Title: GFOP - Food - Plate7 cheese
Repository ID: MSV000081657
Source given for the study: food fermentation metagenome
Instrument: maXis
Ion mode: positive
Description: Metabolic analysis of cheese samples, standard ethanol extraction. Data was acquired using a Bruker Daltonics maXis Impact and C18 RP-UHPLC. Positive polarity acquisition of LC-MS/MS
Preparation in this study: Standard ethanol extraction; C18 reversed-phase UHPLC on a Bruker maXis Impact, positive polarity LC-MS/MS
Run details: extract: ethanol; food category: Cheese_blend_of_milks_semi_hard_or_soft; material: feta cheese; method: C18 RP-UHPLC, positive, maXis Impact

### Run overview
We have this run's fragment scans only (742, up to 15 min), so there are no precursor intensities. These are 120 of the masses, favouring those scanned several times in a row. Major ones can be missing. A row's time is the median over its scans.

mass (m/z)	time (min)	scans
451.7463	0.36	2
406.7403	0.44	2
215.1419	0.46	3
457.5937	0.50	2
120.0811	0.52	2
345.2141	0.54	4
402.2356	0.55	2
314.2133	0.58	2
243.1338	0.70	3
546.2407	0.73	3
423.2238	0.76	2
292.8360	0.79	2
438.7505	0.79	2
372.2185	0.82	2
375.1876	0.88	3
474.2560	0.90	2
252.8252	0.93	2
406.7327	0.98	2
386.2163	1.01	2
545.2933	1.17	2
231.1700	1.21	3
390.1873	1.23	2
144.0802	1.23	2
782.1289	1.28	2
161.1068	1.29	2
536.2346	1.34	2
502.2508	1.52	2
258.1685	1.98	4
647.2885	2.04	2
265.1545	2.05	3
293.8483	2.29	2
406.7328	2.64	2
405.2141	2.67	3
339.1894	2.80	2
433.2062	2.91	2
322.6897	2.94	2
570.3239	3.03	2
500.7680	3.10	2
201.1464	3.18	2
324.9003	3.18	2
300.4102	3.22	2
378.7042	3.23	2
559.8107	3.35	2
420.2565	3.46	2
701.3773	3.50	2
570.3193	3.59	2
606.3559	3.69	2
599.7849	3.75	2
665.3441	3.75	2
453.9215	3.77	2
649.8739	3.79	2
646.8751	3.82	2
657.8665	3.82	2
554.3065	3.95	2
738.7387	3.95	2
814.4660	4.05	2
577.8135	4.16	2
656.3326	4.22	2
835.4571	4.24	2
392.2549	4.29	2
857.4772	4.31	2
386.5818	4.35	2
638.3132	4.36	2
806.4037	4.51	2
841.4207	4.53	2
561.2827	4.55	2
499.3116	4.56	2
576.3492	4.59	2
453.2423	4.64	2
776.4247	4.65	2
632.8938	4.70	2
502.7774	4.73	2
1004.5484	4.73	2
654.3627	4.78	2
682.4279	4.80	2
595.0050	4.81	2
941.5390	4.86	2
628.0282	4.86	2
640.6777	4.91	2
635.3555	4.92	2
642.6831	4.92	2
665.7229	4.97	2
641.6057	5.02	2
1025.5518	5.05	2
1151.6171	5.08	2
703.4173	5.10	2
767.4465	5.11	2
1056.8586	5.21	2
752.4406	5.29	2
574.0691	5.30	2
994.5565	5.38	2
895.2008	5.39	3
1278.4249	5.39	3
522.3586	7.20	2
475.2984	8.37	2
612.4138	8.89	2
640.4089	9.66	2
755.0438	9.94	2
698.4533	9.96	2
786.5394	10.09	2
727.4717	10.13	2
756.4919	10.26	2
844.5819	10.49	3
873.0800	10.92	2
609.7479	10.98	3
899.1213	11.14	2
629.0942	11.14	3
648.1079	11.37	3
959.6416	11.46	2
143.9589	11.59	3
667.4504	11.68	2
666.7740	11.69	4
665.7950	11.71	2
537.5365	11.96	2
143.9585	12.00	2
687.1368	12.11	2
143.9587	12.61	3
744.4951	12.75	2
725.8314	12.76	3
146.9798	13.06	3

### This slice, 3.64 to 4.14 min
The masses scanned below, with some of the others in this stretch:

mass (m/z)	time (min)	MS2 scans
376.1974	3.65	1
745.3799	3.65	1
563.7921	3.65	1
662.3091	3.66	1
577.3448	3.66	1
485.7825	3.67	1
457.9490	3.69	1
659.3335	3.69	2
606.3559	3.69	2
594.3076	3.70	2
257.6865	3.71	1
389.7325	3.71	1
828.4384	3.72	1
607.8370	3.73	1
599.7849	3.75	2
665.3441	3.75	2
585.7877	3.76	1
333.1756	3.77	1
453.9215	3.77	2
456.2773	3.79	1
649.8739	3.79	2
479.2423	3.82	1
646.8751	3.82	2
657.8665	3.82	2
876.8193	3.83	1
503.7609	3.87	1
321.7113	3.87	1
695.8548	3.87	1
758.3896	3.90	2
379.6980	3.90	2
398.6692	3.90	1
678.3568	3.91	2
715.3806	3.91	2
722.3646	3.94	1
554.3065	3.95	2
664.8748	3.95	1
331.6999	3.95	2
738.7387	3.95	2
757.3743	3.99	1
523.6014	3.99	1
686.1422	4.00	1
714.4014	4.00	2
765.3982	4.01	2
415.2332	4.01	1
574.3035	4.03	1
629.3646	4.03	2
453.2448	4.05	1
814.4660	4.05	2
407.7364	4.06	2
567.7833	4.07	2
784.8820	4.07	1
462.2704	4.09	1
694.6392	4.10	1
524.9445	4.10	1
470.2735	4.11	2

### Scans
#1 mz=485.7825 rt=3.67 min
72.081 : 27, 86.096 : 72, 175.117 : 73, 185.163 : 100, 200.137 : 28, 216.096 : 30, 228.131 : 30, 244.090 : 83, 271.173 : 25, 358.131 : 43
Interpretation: Low-mass fragments fit 86.096 C5H12N+, 72.081 C4H10N+.

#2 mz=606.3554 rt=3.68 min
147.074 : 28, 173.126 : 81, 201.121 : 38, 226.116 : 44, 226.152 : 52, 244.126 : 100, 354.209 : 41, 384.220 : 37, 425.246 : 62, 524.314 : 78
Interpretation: No annotation.

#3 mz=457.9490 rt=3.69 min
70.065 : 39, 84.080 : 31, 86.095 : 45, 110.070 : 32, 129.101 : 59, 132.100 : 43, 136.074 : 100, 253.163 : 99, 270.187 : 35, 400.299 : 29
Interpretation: Low-mass fragments fit 86.095 C5H12N+, 84.080 C5H10N+, 70.065 C4H8N+.

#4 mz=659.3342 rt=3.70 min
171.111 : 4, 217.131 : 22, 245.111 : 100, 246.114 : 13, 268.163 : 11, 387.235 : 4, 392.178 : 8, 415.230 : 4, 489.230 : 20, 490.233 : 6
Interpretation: Likely CC(NC(=O)C(N)C(C)C)C(=O)N1CCCC1C(=O)NC(Cc1ccccc1)C(=O)N1CCCC1C(=O)NC(CCC(=O)O)C(=O)O or a close isomer (C32H46N6O9, [M+H]+). Estimated probability 0.80. Class: Carboxylic acids and derivatives.
Peak assignments:
- 245.111 = C8H15N5O4+•
- 489.230 = C19H33N6O9+

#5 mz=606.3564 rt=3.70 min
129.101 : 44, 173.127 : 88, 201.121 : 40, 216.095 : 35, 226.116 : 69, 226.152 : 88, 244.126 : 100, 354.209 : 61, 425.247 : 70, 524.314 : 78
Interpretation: No annotation.

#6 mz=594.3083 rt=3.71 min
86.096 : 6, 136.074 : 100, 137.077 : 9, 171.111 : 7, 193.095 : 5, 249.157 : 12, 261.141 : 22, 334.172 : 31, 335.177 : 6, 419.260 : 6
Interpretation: C28H44N5O9+; most likely C28H43N5O9 as [M+H]+. No structure assigned. Estimated probability 0.98.
Peak assignments:
- 86.096 = C5H12N+
- 136.074 = C6H8N4+•
- 334.172 = C12H24N5O6+

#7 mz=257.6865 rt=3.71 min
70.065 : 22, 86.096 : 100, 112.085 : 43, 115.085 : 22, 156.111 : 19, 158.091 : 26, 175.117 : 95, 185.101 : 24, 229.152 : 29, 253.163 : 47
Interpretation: Unassigned.

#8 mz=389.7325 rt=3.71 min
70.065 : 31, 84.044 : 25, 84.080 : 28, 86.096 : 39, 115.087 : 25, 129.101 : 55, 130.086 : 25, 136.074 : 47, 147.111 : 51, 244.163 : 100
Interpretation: Low-mass fragments fit 115.087 C5H11N2O+, 86.096 C5H12N+, 84.080 C5H10N+, 84.044 C4H6NO+, 70.065 C4H8N+.

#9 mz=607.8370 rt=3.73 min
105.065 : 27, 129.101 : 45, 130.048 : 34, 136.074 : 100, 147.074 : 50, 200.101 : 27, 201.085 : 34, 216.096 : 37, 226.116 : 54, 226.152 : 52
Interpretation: No confident match or formula.

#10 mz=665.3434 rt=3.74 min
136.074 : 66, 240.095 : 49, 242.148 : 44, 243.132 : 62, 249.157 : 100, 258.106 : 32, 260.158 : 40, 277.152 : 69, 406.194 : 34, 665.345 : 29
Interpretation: No annotation.

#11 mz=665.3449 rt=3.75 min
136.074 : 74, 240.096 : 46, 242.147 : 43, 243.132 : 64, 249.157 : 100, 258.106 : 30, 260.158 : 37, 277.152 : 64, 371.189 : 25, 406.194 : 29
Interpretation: C31H49N6O10+; most likely C31H48N6O10 as [M+H]+. No structure assigned. Estimated probability 0.86.
Peak assignments:
- 136.074 = C6H8N4+•
- 242.147 = C9H18N6O2+•
- 243.132 = C9H17N5O3+•

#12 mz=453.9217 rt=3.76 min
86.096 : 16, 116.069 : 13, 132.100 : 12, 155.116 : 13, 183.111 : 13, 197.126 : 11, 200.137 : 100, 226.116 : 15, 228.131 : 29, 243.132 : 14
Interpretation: Low-mass fragments fit 86.096 C5H12N+.

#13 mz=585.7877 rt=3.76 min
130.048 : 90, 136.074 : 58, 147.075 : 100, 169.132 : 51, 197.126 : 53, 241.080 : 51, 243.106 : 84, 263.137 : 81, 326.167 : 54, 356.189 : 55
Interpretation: Unassigned.

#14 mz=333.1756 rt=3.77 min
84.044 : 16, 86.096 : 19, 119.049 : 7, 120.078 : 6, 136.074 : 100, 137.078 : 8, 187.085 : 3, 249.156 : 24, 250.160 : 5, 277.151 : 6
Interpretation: Best ion formula, uncertain: C13H25N4O6+. The call may need more than this one scan. Estimated probability 0.62.
Peak assignments:
- 84.044 = C4H6NO+
- 86.096 = C5H12N+
- 119.049 = C8H7O+
- 136.074 = C6H8N4+•
- 249.156 = C9H21N4O4+ (C4H4O2 lost)
- 277.151 = C10H21N4O5+ (C3H4O lost)

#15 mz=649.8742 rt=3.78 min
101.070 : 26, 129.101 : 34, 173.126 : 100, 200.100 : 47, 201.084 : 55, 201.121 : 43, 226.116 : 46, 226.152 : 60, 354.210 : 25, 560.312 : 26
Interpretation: No confident match or formula.

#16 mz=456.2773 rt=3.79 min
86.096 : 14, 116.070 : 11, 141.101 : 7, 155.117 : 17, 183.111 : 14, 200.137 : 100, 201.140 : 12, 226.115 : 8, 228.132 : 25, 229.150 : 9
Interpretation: Low-mass fragments fit 116.070 C5H10NO2+, 86.096 C5H12N+.

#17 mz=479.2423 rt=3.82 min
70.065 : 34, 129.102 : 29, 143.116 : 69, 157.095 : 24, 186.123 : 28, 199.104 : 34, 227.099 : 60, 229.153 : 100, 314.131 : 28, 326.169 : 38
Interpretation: Low-mass fragments fit 70.065 C4H8N+.

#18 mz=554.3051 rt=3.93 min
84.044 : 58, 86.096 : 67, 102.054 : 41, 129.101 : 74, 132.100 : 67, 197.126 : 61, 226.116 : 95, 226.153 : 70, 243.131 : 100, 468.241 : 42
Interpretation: Low-mass fragments fit 102.054 C4H8NO2+, 86.096 C5H12N+, 84.044 C4H6NO+.

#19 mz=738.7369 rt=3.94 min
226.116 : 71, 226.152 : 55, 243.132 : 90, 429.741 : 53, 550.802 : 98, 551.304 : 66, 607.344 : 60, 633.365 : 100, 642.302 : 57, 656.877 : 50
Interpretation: Unknown.

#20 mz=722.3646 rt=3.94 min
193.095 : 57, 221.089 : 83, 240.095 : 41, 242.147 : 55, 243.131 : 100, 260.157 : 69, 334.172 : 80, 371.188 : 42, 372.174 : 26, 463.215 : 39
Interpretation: Unknown.

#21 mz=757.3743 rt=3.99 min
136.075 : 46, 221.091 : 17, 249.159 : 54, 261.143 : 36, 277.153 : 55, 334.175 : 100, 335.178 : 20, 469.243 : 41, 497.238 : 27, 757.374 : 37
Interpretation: Tentatively CC(C)CC(NC(=O)C(N)Cc1ccc(O)cc1)C(=O)NCC(=O)NC(Cc1ccc(O)cc1)C(=O)NC(CC(C)C)C(=O)NC(CCC(=O)O)C(=O)O or a related isomer (C37H52N6O11, [M+H]+). Estimated probability 0.67.
Peak assignments:
- 136.075 = C8H10NO+
- 221.091 = C11H13N2O3+
- 249.159 = C14H21N2O2+
- 261.143 = C11H21N2O5+
- 277.153 = C15H21N2O3+
- 334.175 = C17H24N3O4+
- 757.374 = C37H53N6O11+ precursor

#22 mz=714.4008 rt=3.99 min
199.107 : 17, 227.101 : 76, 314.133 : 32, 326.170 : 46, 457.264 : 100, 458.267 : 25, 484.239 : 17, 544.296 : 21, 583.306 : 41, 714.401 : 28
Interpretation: C32H56N7O11+; most likely C32H55N7O11 as [M+H]+. No structure assigned. Estimated probability 0.92.
Peak assignments:
- 199.107 = C9H15N2O3+
- 227.101 = C10H15N2O4+
- 484.239 = C21H34N5O8+
- 544.296 = C24H42N5O9+
- 583.306 = C26H43N6O9+
- 714.401 = C32H56N7O11+ precursor

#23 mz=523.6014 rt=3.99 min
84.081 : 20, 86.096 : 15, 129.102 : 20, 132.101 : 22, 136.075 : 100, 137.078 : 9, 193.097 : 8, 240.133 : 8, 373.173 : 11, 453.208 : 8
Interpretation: Low-mass fragments fit 86.096 C5H12N+, 84.081 C5H10N+.

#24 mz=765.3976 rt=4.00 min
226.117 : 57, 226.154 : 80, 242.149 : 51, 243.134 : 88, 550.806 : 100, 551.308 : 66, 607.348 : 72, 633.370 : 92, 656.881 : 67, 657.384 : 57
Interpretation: No annotation.

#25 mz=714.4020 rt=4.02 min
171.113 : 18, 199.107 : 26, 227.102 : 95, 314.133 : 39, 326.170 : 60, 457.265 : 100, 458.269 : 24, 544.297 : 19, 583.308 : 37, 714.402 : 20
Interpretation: C32H56N7O11+; most likely C32H55N7O11 as [M+H]+. No structure assigned. Estimated probability 0.92.
Peak assignments:
- 171.113 = C8H15N2O2+
- 199.107 = C9H15N2O3+
- 314.133 = C13H20N3O6+
- 714.402 = C32H56N7O11+ precursor

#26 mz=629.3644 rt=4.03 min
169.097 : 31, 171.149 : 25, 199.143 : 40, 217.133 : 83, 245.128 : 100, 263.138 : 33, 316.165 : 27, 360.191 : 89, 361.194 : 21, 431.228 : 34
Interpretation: Formula candidates: C31H53N2O11+ 0.09.

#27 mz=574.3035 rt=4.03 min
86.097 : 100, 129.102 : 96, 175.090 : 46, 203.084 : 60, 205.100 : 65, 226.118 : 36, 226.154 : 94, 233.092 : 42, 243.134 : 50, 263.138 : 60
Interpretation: Low-mass fragments fit 86.097 C5H12N+.

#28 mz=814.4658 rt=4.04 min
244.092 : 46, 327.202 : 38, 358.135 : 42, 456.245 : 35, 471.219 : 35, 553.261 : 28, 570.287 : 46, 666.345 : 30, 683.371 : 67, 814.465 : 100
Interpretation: Best ion formula, uncertain: C36H64N9O12+. Estimated probability 0.69.

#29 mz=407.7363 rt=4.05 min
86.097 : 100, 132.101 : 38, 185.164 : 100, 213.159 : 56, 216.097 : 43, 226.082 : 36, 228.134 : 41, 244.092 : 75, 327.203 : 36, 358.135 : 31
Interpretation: Low-mass fragments fit 86.097 C5H12N+.

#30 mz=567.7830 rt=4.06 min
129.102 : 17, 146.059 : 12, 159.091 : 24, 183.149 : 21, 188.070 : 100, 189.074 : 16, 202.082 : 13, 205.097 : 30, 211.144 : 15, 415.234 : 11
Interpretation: Low-mass fragments fit 159.091 C10H11N2+.

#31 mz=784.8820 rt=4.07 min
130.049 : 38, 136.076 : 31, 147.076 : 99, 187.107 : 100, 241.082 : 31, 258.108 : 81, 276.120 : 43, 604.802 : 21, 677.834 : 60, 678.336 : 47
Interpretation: Low-mass fragments fit 147.076 C5H11N2O3+, 136.076 C8H10NO+, 130.049 C5H8NO3+.

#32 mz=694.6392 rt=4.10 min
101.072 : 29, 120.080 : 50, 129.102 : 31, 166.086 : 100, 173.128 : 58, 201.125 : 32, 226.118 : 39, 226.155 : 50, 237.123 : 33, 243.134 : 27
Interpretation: Low-mass fragments fit 129.102 C6H13N2O+, 120.080 C8H10N+.

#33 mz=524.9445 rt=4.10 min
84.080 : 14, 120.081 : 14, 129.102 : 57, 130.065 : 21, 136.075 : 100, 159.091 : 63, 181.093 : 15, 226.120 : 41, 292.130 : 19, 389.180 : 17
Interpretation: Low-mass fragments fit 159.091 C10H11N2+, 130.065 C9H8N+, 120.081 C8H10N+, 84.080 C5H10N+.

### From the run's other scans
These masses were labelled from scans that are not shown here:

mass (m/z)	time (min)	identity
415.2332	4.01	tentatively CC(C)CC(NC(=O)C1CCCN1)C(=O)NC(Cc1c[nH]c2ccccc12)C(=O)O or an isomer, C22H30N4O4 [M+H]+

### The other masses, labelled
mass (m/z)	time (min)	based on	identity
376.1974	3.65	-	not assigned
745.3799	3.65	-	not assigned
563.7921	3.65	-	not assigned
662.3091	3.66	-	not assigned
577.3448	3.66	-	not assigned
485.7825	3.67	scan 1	not assigned
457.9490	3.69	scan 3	not assigned
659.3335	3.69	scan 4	likely CC(NC(=O)C(N)C(C)C)C(=O)N1CCCC1C(=O)NC(Cc1ccccc1)C(=O)N1CCCC1C(=O)NC(CCC(=O)O)C(=O)O or an isomer, C32H46N6O9 [M+H]+
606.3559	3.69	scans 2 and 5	not assigned
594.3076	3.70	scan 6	probably C28H43N5O9 [M+H]+
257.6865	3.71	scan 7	not assigned
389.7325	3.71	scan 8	not assigned
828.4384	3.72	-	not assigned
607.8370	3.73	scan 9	not assigned
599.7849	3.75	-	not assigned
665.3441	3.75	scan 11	probably C31H48N6O10 [M+H]+
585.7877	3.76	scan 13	not assigned
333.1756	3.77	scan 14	tentatively C13H25N4O6+
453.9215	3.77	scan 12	not assigned
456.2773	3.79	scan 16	not assigned
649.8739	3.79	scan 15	not assigned
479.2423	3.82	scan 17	not assigned
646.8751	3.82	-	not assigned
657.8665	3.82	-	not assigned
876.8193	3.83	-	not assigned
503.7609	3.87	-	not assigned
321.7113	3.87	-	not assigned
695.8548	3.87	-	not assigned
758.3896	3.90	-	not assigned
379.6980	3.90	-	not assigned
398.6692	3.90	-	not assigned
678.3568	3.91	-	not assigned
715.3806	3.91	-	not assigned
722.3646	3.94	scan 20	not assigned
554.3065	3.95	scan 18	not assigned
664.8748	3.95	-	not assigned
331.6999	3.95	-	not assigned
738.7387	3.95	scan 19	not assigned
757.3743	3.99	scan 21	tentatively CC(C)CC(NC(=O)C(N)Cc1ccc(O)cc1)C(=O)NCC(=O)NC(Cc1ccc(O)cc1)C(=O)NC(CC(C)C)C(=O)NC(CCC(=O)O)C(=O)O or an isomer, C37H52N6O11 [M+H]+
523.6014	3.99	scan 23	not assigned
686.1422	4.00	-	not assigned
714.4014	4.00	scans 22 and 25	probably C32H55N7O11 [M+H]+
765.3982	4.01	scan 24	not assigned
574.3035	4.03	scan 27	not assigned
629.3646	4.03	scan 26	not assigned
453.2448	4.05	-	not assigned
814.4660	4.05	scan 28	tentatively C36H64N9O12+
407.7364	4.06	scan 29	not assigned
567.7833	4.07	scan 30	not assigned
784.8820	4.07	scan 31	not assigned
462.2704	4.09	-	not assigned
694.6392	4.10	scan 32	not assigned
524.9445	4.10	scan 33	not assigned
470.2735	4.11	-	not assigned